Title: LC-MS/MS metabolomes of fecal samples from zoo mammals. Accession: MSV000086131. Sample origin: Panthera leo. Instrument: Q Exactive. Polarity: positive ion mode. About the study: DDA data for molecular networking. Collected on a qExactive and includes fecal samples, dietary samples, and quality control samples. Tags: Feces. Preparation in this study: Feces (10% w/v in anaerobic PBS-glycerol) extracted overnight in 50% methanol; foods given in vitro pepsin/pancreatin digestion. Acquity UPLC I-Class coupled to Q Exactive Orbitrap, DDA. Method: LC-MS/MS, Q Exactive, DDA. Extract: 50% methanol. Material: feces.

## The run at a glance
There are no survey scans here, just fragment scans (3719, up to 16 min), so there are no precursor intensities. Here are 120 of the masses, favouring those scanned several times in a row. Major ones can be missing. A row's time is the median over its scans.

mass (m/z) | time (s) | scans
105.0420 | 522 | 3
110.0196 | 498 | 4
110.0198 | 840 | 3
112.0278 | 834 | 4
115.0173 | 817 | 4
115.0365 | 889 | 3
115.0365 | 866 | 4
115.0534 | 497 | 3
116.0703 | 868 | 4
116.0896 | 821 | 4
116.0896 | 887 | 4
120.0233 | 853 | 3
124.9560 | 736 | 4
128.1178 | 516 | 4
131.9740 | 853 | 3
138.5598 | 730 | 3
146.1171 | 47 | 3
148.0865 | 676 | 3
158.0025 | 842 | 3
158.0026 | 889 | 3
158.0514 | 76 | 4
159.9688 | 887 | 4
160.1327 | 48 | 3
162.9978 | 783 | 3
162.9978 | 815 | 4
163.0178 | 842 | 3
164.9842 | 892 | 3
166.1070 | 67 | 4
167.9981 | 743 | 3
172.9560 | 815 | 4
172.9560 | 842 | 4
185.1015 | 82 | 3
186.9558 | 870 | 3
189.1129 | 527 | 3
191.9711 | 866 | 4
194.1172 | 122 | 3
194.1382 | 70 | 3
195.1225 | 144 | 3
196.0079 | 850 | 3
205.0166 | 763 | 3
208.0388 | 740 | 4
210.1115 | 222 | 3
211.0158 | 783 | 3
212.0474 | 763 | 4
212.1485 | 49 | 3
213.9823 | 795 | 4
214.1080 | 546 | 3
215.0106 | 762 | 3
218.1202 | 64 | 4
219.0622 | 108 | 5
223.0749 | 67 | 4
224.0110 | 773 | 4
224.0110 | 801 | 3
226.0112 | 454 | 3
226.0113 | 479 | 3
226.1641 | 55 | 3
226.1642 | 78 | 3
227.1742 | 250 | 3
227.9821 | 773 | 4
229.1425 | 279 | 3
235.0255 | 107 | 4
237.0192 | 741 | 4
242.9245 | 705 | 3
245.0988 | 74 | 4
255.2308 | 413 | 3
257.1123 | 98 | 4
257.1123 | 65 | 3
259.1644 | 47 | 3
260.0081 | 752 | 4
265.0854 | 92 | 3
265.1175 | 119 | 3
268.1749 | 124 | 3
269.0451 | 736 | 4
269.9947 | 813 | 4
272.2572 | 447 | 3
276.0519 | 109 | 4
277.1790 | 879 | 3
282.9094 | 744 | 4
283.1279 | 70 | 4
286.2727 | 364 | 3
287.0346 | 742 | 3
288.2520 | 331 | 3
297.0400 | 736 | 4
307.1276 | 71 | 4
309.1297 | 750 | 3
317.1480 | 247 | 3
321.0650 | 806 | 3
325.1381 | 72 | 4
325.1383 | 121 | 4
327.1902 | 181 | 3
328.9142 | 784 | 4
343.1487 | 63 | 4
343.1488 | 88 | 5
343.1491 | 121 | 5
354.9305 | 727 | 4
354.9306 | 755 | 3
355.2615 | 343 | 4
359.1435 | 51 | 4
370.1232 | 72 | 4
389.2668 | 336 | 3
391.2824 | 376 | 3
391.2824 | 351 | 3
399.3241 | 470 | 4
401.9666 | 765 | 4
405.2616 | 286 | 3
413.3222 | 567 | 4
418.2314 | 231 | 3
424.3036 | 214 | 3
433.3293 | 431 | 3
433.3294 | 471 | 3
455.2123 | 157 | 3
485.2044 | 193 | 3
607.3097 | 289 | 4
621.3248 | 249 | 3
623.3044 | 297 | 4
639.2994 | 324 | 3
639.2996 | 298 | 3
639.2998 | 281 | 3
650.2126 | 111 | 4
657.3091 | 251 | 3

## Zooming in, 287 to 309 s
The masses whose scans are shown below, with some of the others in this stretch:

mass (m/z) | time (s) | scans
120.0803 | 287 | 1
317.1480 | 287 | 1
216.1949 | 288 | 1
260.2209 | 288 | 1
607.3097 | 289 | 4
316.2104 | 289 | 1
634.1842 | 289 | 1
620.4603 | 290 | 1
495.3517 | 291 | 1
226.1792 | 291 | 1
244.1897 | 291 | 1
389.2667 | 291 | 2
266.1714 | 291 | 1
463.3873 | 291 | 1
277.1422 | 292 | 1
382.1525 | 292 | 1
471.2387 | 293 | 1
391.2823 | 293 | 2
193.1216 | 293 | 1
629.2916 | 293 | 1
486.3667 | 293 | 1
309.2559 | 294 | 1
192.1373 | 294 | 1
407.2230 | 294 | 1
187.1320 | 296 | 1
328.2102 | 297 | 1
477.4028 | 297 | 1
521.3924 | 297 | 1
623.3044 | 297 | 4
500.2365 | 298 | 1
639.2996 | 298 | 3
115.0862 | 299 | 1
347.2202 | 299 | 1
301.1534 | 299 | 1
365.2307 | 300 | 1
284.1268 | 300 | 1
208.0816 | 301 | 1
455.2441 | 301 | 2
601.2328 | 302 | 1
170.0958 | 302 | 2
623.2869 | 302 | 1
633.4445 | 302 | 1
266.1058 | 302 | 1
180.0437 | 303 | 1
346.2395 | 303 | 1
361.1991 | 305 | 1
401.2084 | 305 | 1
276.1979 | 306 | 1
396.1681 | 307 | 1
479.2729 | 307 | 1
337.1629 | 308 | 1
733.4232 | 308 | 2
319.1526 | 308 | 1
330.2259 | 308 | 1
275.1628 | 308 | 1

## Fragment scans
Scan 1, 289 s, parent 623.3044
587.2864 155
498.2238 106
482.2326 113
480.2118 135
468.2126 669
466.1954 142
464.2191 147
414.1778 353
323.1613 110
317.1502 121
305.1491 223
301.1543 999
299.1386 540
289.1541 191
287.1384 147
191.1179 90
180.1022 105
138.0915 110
Ion C33H43N4O8+, likely [M+H]+ of C33H42N4O8; structure open.
Assigned peaks:
- m/z 138.0915 C8H12NO+
- m/z 180.1022 C10H14NO2+
- m/z 191.1179 C11H15N2O+
- m/z 287.1384 C16H19N2O3+
- m/z 289.1541 C16H21N2O3+
- m/z 299.1386 C17H19N2O3+
- m/z 301.1543 C17H21N2O3+
- m/z 305.1491 C16H21N2O4+
- m/z 317.1502 C17H21N2O4+
- m/z 414.1778 C22H26N2O6+•
- m/z 466.1954 C25H28N3O6+
- m/z 468.2126 C25H30N3O6+
- m/z 480.2118 C26H30N3O6+
- m/z 482.2326 C31H32NO4+
- m/z 498.2238 C26H32N3O7+
- m/z 587.2864 C33H39N4O6+

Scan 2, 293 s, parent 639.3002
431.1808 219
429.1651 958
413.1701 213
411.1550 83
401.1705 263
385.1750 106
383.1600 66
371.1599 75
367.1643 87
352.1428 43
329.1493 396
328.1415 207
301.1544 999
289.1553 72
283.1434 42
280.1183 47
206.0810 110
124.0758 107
Candidate ion formulas, none certain: C33H43N4O9+ 0.09. Small ions: 124.0758 C7H10NO+.

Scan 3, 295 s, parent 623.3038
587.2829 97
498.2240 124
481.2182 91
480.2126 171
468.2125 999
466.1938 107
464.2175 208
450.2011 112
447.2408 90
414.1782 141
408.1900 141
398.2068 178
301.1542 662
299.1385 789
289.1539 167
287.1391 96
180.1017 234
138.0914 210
Ion C33H43N4O8+, likely [M+H]+ of C33H42N4O8; structure open. Likely class: Tetrapyrroles and derivatives.
Assigned peaks:
- m/z 138.0914 C8H12NO+
- m/z 180.1017 C10H14NO2+
- m/z 287.1391 C16H19N2O3+
- m/z 289.1539 C16H21N2O3+
- m/z 299.1385 C17H19N2O3+
- m/z 301.1542 C17H21N2O3+
- m/z 398.2068 C22H28N3O4+
- m/z 408.1900 C20H28N2O7+•
- m/z 414.1782 C22H26N2O6+•
- m/z 450.2011 C25H28N3O5+
- m/z 464.2175 C26H30N3O5+
- m/z 468.2125 C25H30N3O6+
- m/z 480.2126 C26H30N3O6+
- m/z 498.2240 C26H32N3O7+

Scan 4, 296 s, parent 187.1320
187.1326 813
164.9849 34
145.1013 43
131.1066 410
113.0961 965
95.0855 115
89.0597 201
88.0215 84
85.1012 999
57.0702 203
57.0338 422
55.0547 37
The ion is C10H19O3+.
Assigned peaks:
- m/z 57.0338 C3H5O+
- m/z 57.0702 C4H9+
- m/z 85.1012 C6H13+
- m/z 89.0597 C4H9O2+
- m/z 95.0855 C7H11+
- m/z 113.0961 C7H13O+
- m/z 131.1066 C7H15O2+
- m/z 187.1326 C10H19O3+ (precursor)

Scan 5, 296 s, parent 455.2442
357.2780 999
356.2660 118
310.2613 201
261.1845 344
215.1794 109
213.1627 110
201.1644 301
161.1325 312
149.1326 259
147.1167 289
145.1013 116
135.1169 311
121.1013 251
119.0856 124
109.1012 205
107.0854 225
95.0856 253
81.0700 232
Likely CC(CCC(=O)O)C1CCC2C3CCC4CC(OS(=O)(=O)O)CCC4(C)C3CC(O)C12C or a close isomer (C24H40O7S, [M+H-H2O]+). Likely class: Steroids and steroid derivatives.
Possible structures for C24H40O7S [M+H-H2O]+ (probability):
- CC(CCC(=O)O)C1CCC2C3CCC4CC(OS(=O)(=O)O)CCC4(C)C3CC(O)C12C 0.17
- deoxycholic acid sulfate, CC(CCC(=O)OS(=O)(=O)O)C1CCC2C3C(O)CC4CCCCC4(C)C3CC(O)C12C 0.03
- something else 0.80
Assigned peaks:
- m/z 81.0700 C6H9+
- m/z 95.0856 C7H11+
- m/z 107.0854 C8H11+
- m/z 109.1012 C8H13+
- m/z 119.0856 C9H11+
- m/z 121.1013 C9H13+
- m/z 135.1169 C10H15+
- m/z 145.1013 C11H13+
- m/z 147.1167 C11H15+
- m/z 149.1326 C11H17+
- m/z 161.1325 C12H17+
- m/z 201.1644 C15H21+
- m/z 215.1794 C16H23+
- m/z 261.1845 C17H25O2+
- m/z 357.2780 C24H37O2+

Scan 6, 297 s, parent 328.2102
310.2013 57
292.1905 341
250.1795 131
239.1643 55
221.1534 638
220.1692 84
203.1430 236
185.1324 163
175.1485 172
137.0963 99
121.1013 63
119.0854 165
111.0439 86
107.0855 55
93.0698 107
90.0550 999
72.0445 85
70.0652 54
The ion is C17H30NO5+.
Assigned peaks:
- m/z 70.0652 C4H8N+
- m/z 72.0445 C3H6NO+
- m/z 90.0550 C3H8NO2+
- m/z 93.0698 C7H9+
- m/z 107.0855 C8H11+
- m/z 111.0439 C6H7O2+
- m/z 119.0854 C9H11+
- m/z 121.1013 C9H13+
- m/z 137.0963 C9H13O+
- m/z 175.1485 C13H19+
- m/z 185.1324 C14H17+
- m/z 203.1430 C14H19O+
- m/z 220.1692 C14H22NO+
- m/z 221.1534 C14H21O2+
- m/z 239.1643 C14H23O3+
- m/z 250.1795 C15H24NO2+
- m/z 292.1905 C17H26NO3+
- m/z 310.2013 C17H28NO4+

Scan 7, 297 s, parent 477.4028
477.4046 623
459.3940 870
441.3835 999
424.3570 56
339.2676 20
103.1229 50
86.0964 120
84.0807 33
Ion C29H53N2O3+, likely [M+H]+ of C29H52N2O3; structure open.
Possible structures for C29H52N2O3 [M+H]+ (probability):
- CC(CCC(=O)NCCCCCN)C1CCC2C3CC(O)C4CC(O)CCC4(C)C3CCC12C (in silico) 0.10
- CC(CCC(=O)NCCCN(C)C)C1CCC2C3CCC4CC(O)CCC4(C)C3CC(O)C12C 0.05
- something else 0.85
Assigned peaks:
- m/z 86.0964 C5H12N+
- m/z 103.1229 C5H15N2+
- m/z 424.3570 C29H46NO+
- m/z 441.3835 C29H49N2O+
- m/z 459.3940 C29H51N2O2+
- m/z 477.4046 C29H53N2O3+ (precursor)

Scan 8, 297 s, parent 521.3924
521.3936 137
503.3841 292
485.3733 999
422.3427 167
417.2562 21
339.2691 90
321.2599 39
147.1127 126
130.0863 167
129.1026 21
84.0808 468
Ion C30H53N2O5+, likely [M+H]+ of C30H52N2O5; structure open. Likely class: Steroids and steroid derivatives.
Possible structures for C30H52N2O5 [M+H]+ (probability):
- Lys-CDCA, CC(CCC(=O)NC(CCCCN)C(=O)O)C1CCC2C3C(O)CC4CC(O)CCC4(C)C3CCC12C 0.05
- CC(CCC(=O)NCCCCC(N)C(=O)O)C1CCC2C3C(O)CC4CC(O)CCC4(C)C3CCC12C (in silico) 0.04
- CC(CCC(=O)NCCCCC(N)C(=O)O)C1CCC2C3CCC4CC(O)CCC4(C)C3CC(O)C12C 0.04
- CC(CCC(=O)NCCCCC(N)C(=O)O)C1CCC2C3CC(O)C4CC(O)CCC4(C)C3CCC12C (in silico) 0.04
- something else 0.83
Assigned peaks:
- m/z 84.0808 C5H10N+
- m/z 130.0863 C6H12NO2+
- m/z 147.1127 C6H15N2O2+
- m/z 422.3427 C29H44NO+
- m/z 485.3733 C30H49N2O3+
- m/z 503.3841 C30H51N2O4+
- m/z 521.3936 C30H53N2O5+ (precursor)

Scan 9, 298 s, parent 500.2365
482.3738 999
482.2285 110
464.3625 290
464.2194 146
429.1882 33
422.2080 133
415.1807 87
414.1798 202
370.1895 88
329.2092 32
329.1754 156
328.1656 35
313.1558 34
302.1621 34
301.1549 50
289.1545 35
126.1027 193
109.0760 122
Precursor loses H2O to 482.2285. Small ions: 126.1027 C6H12N3+, 109.0760 C6H9N2+.

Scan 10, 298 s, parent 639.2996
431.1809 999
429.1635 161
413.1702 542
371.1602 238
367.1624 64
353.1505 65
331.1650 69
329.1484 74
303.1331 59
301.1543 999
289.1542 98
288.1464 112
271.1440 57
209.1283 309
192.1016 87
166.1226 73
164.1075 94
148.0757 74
Small ions: 166.1226 C10H16NO+.

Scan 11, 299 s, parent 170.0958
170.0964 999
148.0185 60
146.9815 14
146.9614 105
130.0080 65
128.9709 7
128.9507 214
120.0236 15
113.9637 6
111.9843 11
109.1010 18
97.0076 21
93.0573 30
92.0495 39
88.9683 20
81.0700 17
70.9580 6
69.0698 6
Best ion formula, uncertain: C12H12N+.

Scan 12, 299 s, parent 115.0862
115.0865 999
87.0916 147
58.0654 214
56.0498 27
[M+H]+ of C5H10N2O; best candidate, uncertain: 1,3-Dimethyl-2-imidazolidinone, CN1CCN(C)C1=O.
Possible structures for C5H10N2O [M+H]+ (probability):
- 1,3-Dimethyl-2-imidazolidinone, CN1CCN(C)C1=O 0.68
- 1-methylpiperazin-2-one, CN1CCNCC1=O 0.07
- something else 0.25
Assigned peaks:
- m/z 56.0498 C3H6N+
- m/z 58.0654 C3H8N+
- m/z 87.0916 C4H11N2+
- m/z 115.0865 C5H11N2O+ (precursor)

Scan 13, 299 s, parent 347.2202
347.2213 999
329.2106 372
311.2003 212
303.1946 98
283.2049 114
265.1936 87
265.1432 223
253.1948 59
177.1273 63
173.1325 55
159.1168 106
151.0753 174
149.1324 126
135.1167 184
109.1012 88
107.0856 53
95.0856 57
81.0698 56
The ion is C21H31O4+.
Assigned peaks:
- m/z 81.0698 C6H9+
- m/z 95.0856 C7H11+
- m/z 107.0856 C8H11+
- m/z 109.1012 C8H13+
- m/z 135.1167 C10H15+
- m/z 149.1324 C11H17+
- m/z 151.0753 C9H11O2+
- m/z 159.1168 C12H15+
- m/z 173.1325 C13H17+
- m/z 177.1273 C12H17O+
- m/z 253.1948 C19H25+
- m/z 265.1432 C15H21O4+
- m/z 283.2049 C20H27O+
- m/z 303.1946 C19H27O3+
- m/z 311.2003 C21H27O2+
- m/z 329.2106 C21H29O3+
- m/z 347.2213 C21H31O4+ (precursor)

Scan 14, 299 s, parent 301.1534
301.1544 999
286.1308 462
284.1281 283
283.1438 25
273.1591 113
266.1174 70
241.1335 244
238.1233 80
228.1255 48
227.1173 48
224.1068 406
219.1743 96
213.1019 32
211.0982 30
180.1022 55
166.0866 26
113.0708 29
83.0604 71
The ion is C17H21N2O3+. May be an in-source fragment.
Assigned peaks:
- m/z 83.0604 C4H7N2+
- m/z 113.0708 C5H9N2O+
- m/z 166.0866 C9H12NO2+
- m/z 180.1022 C10H14NO2+
- m/z 213.1019 C13H13N2O+
- m/z 224.1068 C15H14NO+
- m/z 227.1173 C14H15N2O+
- m/z 228.1255 C14H16N2O+•
- m/z 238.1233 C16H16NO+
- m/z 241.1335 C15H17N2O+
- m/z 266.1174 C17H16NO2+
- m/z 273.1591 C16H21N2O2+
- m/z 283.1438 C17H19N2O2+
- m/z 284.1281 C17H18NO3+
- m/z 286.1308 C16H18N2O3+•
- m/z 301.1544 C17H21N2O3+ (precursor)

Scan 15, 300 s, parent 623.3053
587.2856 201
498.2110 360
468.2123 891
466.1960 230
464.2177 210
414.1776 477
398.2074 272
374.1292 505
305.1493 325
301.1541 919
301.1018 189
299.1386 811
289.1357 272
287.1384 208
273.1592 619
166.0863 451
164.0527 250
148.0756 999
Ion C33H43N4O8+, likely [M+H]+ of C33H42N4O8; structure open.
Assigned peaks:
- m/z 148.0756 C9H10NO+
- m/z 166.0863 C9H12NO2+
- m/z 273.1592 C16H21N2O2+
- m/z 287.1384 C16H19N2O3+
- m/z 289.1357 C7H21N4O8+
- m/z 299.1386 C17H19N2O3+
- m/z 301.1541 C17H21N2O3+
- m/z 305.1493 C16H21N2O4+
- m/z 398.2074 C22H28N3O4+
- m/z 414.1776 C22H26N2O6+•
- m/z 464.2177 C26H30N3O5+
- m/z 466.1960 C25H28N3O6+
- m/z 468.2123 C25H30N3O6+
- m/z 498.2110 C27H32NO8+
- m/z 587.2856 C33H39N4O6+

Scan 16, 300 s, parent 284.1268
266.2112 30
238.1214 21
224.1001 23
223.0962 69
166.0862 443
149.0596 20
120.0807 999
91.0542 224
Level 2: C17H17NO3 | [M+H]+ | O=C(Cc1ccccc1)NC(Cc1ccccc1)C(=O)O.
Assigned peaks:
- m/z 91.0542 C7H7+ benzyl/tropylium
- m/z 120.0807 C8H10N+ phenylalanine immonium
- m/z 149.0596 C9H9O2+ (piece *C(Cc1ccccc1)C(=O)O)
- m/z 166.0862 C9H12NO2+ (piece *NC(Cc1ccccc1)C(=O)O)

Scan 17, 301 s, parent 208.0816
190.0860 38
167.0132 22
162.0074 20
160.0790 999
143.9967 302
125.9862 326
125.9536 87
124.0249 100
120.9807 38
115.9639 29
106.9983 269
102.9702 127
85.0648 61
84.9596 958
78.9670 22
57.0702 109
Best ion formula, uncertain: C8H18NOS2+. The call may need more than this one scan. Some main peaks are unassigned, so the spectrum may be mixed.

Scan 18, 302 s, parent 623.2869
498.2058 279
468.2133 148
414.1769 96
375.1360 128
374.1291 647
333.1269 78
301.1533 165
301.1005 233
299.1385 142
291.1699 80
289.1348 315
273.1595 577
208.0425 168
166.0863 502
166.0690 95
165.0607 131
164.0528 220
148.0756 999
Best ion formula, uncertain: C33H43N4O6S+.
Assigned peaks:
- m/z 148.0756 C9H10NO+
- m/z 164.0528 C9H10NS+
- m/z 165.0607 C9H11NS+•
- m/z 166.0690 C9H12NS+
- m/z 166.0863 C9H12NO2+
- m/z 208.0425 C10H10NO2S+
- m/z 273.1595 C16H21N2O2+
- m/z 291.1699 C16H23N2O3+
- m/z 301.1533 C9H25N4O5S+
- m/z 374.1291 C19H22N2O4S+•
- m/z 375.1360 C19H23N2O4S+
- m/z 468.2133 C25H30N3O6+
- m/z 498.2058 C26H32N3O5S+

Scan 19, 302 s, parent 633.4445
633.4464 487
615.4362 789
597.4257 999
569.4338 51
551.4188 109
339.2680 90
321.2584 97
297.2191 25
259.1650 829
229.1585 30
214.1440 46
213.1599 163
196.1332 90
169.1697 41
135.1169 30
Ion C36H61N2O7+, likely [M+H]+ of C36H60N2O7; structure open. Likely class: Steroids and steroid derivatives.
Assigned peaks:
- m/z 169.1697 C10H21N2+
- m/z 196.1332 C11H18NO2+
- m/z 213.1599 C11H21N2O2+
- m/z 214.1440 C11H20NO3+
- m/z 259.1650 C12H23N2O4+
- m/z 321.2584 C24H33+
- m/z 339.2680 C24H35O+
- m/z 551.4188 C35H55N2O3+
- m/z 597.4257 C36H57N2O5+
- m/z 615.4362 C36H59N2O6+
- m/z 633.4464 C36H61N2O7+ (precursor)

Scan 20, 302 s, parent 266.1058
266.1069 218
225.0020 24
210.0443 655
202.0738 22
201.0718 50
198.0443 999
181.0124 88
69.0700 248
Ion C11H16N5OS+, likely [M+H]+ of C11H15N5OS; structure open.
Possible structures for C11H15N5OS [M+H]+ (probability):
- CSc1nc(NCC=C(C)C)c2[nH]c(=O)[nH]c2n1 (in silico) 0.14
- something else 0.86
Assigned peaks:
- m/z 69.0700 C5H9+
- m/z 198.0443 C6H8N5OS+
- m/z 210.0443 C7H8N5OS+
- m/z 266.1069 C11H16N5OS+ (precursor)

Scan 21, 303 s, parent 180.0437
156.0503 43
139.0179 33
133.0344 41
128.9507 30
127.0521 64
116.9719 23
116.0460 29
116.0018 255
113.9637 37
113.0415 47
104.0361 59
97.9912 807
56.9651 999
Reads as calcium adduct ion (CaC6H10N3O+).

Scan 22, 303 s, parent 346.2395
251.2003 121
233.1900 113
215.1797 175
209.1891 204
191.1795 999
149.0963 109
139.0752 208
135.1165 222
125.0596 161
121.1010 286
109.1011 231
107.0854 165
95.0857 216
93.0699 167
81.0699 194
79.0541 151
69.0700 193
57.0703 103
Best ion formula, uncertain: C18H36NO3S+.
Assigned peaks:
- m/z 57.0703 C4H9+
- m/z 69.0700 C5H9+
- m/z 79.0541 C6H7+
- m/z 81.0699 C6H9+
- m/z 93.0699 C7H9+
- m/z 95.0857 C7H11+
- m/z 107.0854 C8H11+
- m/z 109.1011 C8H13+
- m/z 121.1010 C9H13+
- m/z 125.0596 C7H9O2+
- m/z 135.1165 C10H15+
- m/z 139.0752 C8H11O2+
- m/z 149.0963 C10H13O+
- m/z 191.1795 C14H23+
- m/z 209.1891 C14H25O+
- m/z 215.1797 C16H23+
- m/z 233.1900 C16H25O+
- m/z 251.2003 C16H27O2+

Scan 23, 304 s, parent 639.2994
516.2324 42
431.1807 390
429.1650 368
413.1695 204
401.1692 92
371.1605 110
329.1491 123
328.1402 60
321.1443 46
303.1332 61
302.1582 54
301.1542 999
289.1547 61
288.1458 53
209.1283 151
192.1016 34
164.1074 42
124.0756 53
Candidate ion formulas, none certain: C33H43N4O9+ 0.08. Small ions: 124.0756 C7H10NO+.

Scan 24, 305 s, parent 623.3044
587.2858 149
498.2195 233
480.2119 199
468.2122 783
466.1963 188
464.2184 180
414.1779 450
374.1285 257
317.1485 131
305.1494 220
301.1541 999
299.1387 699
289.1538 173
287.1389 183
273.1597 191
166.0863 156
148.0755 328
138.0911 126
Ion C33H43N4O8+, likely [M+H]+ of C33H42N4O8; structure open. Likely class: Tetrapyrroles and derivatives.
Assigned peaks:
- m/z 138.0911 C8H12NO+
- m/z 148.0755 C9H10NO+
- m/z 166.0863 C9H12NO2+
- m/z 273.1597 C16H21N2O2+
- m/z 287.1389 C16H19N2O3+
- m/z 289.1538 C16H21N2O3+
- m/z 299.1387 C17H19N2O3+
- m/z 301.1541 C17H21N2O3+
- m/z 305.1494 C16H21N2O4+
- m/z 317.1485 C17H21N2O4+
- m/z 414.1779 C22H26N2O6+•
- m/z 464.2184 C26H30N3O5+
- m/z 466.1963 C25H28N3O6+
- m/z 468.2122 C25H30N3O6+
- m/z 480.2119 C26H30N3O6+
- m/z 587.2858 C33H39N4O6+

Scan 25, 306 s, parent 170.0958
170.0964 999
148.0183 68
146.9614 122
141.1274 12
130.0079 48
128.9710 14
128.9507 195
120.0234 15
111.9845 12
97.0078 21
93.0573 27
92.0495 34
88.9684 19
Best ion formula, uncertain: C12H12N+.

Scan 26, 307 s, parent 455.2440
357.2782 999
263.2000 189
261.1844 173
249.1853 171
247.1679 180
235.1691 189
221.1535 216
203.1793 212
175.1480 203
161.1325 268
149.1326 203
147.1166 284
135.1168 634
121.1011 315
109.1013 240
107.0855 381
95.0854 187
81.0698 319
Likely CC(CCC(=O)O)C1CCC2C3CCC4CC(OS(=O)(=O)O)CCC4(C)C3CC(O)C12C or a close isomer (C24H40O7S, [M+H-H2O]+). Likely class: Steroids and steroid derivatives.
Possible structures for C24H40O7S [M+H-H2O]+ (probability):
- CC(CCC(=O)O)C1CCC2C3CCC4CC(OS(=O)(=O)O)CCC4(C)C3CC(O)C12C 0.18
- deoxycholic acid sulfate, CC(CCC(=O)OS(=O)(=O)O)C1CCC2C3C(O)CC4CCCCC4(C)C3CC(O)C12C 0.03
- something else 0.79
Assigned peaks:
- m/z 81.0698 C6H9+
- m/z 95.0854 C7H11+
- m/z 107.0855 C8H11+
- m/z 109.1013 C8H13+
- m/z 121.1011 C9H13+
- m/z 135.1168 C10H15+
- m/z 147.1166 C11H15+
- m/z 149.1326 C11H17+
- m/z 161.1325 C12H17+
- m/z 175.1480 C13H19+
- m/z 203.1793 C15H23+
- m/z 221.1535 C14H21O2+
- m/z 235.1691 C15H23O2+
- m/z 249.1853 C16H25O2+
- m/z 261.1844 C17H25O2+
- m/z 263.2000 C17H27O2+
- m/z 357.2782 C24H37O2+

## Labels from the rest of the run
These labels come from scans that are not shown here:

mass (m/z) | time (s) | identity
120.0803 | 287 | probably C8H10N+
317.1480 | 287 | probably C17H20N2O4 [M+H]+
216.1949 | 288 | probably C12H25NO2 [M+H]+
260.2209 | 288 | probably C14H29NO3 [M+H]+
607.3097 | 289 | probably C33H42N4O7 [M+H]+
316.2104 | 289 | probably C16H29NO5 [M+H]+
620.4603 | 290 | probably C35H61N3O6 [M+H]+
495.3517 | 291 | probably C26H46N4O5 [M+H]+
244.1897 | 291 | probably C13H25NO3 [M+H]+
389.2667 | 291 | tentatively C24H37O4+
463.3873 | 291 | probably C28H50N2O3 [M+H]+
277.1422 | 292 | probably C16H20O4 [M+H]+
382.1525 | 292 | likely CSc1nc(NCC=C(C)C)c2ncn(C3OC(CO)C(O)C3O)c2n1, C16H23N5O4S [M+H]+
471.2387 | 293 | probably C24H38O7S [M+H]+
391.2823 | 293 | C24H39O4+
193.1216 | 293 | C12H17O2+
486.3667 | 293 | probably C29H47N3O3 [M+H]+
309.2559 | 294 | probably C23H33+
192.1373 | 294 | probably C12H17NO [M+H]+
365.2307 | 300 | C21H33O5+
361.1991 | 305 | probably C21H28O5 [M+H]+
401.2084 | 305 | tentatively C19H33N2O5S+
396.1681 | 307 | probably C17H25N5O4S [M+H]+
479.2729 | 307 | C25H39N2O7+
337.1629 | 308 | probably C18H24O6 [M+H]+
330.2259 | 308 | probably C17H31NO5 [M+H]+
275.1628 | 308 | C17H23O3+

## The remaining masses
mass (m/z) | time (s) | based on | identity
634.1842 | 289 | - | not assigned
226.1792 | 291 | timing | probably [M+H-H2O]+ of the molecule that gives 244.1897 (C13H25NO3)
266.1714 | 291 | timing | probably [M+Na]+ of the molecule that gives 244.1897 (C13H25NO3)
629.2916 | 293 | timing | probably [M+Na]+ of the molecule that gives 607.3097 (C33H42N4O7)
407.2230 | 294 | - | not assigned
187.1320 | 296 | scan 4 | C10H19O3+
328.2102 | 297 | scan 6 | C17H30NO5+
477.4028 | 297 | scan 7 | probably C29H52N2O3 [M+H]+
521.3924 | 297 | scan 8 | probably C30H52N2O5 [M+H]+
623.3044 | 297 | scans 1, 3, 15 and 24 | probably C33H42N4O8 [M+H]+
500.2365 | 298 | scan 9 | not assigned
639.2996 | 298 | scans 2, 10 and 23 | not assigned
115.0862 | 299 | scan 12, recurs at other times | tentatively 1,3-Dimethyl-2-imidazolidinone, C5H10N2O [M+H]+ (perhaps background, or a peak's tail)
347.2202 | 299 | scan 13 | C21H31O4+
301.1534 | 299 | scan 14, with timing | probably [M+NH4]+ of the molecule that gives 284.1268 (putatively O=C(Cc1ccccc1)NC(Cc1ccccc1)C(=O)O)
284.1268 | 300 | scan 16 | putatively O=C(Cc1ccccc1)NC(Cc1ccccc1)C(=O)O, C17H17NO3 [M+H]+
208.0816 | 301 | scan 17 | tentatively C8H18NOS2+ (the spectrum may be mixed)
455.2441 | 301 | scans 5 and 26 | likely CC(CCC(=O)O)C1CCC2C3CCC4CC(OS(=O)(=O)O)CCC4(C)C3CC(O)C12C or an isomer, C24H40O7S [M+H-H2O]+
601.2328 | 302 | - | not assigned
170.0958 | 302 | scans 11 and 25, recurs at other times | tentatively C12H12N+ (perhaps background, or a peak's tail)
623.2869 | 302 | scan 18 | tentatively C33H43N4O6S+
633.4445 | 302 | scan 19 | probably C36H60N2O7 [M+H]+
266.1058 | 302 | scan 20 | probably C11H15N5OS [M+H]+
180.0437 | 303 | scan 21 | probably a calcium adduct ion
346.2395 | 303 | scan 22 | tentatively C18H36NO3S+
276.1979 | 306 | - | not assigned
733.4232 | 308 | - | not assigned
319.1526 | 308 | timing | probably [M+H-H2O]+ of the molecule that gives 337.1629 (C18H24O6)

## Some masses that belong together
- At 289 s, 2 masses probably come from one molecule, C33H42N4O7: 607.3097 [M+H]+ and 629.2916 [M+Na]+.
- At 291 s, 3 masses probably come from one molecule, C13H25NO3: 244.1897 [M+H]+, 266.1714 [M+Na]+ and 226.1792 [M+H-H2O]+.
- At 300 s, 2 masses probably come from one molecule, putatively O=C(Cc1ccccc1)NC(Cc1ccccc1)C(=O)O (C17H17NO3): 284.1268 [M+H]+ and 301.1534 [M+NH4]+.
- At 308 s, 2 masses probably come from one molecule, C18H24O6: 337.1629 [M+H]+ and 319.1526 [M+H-H2O]+.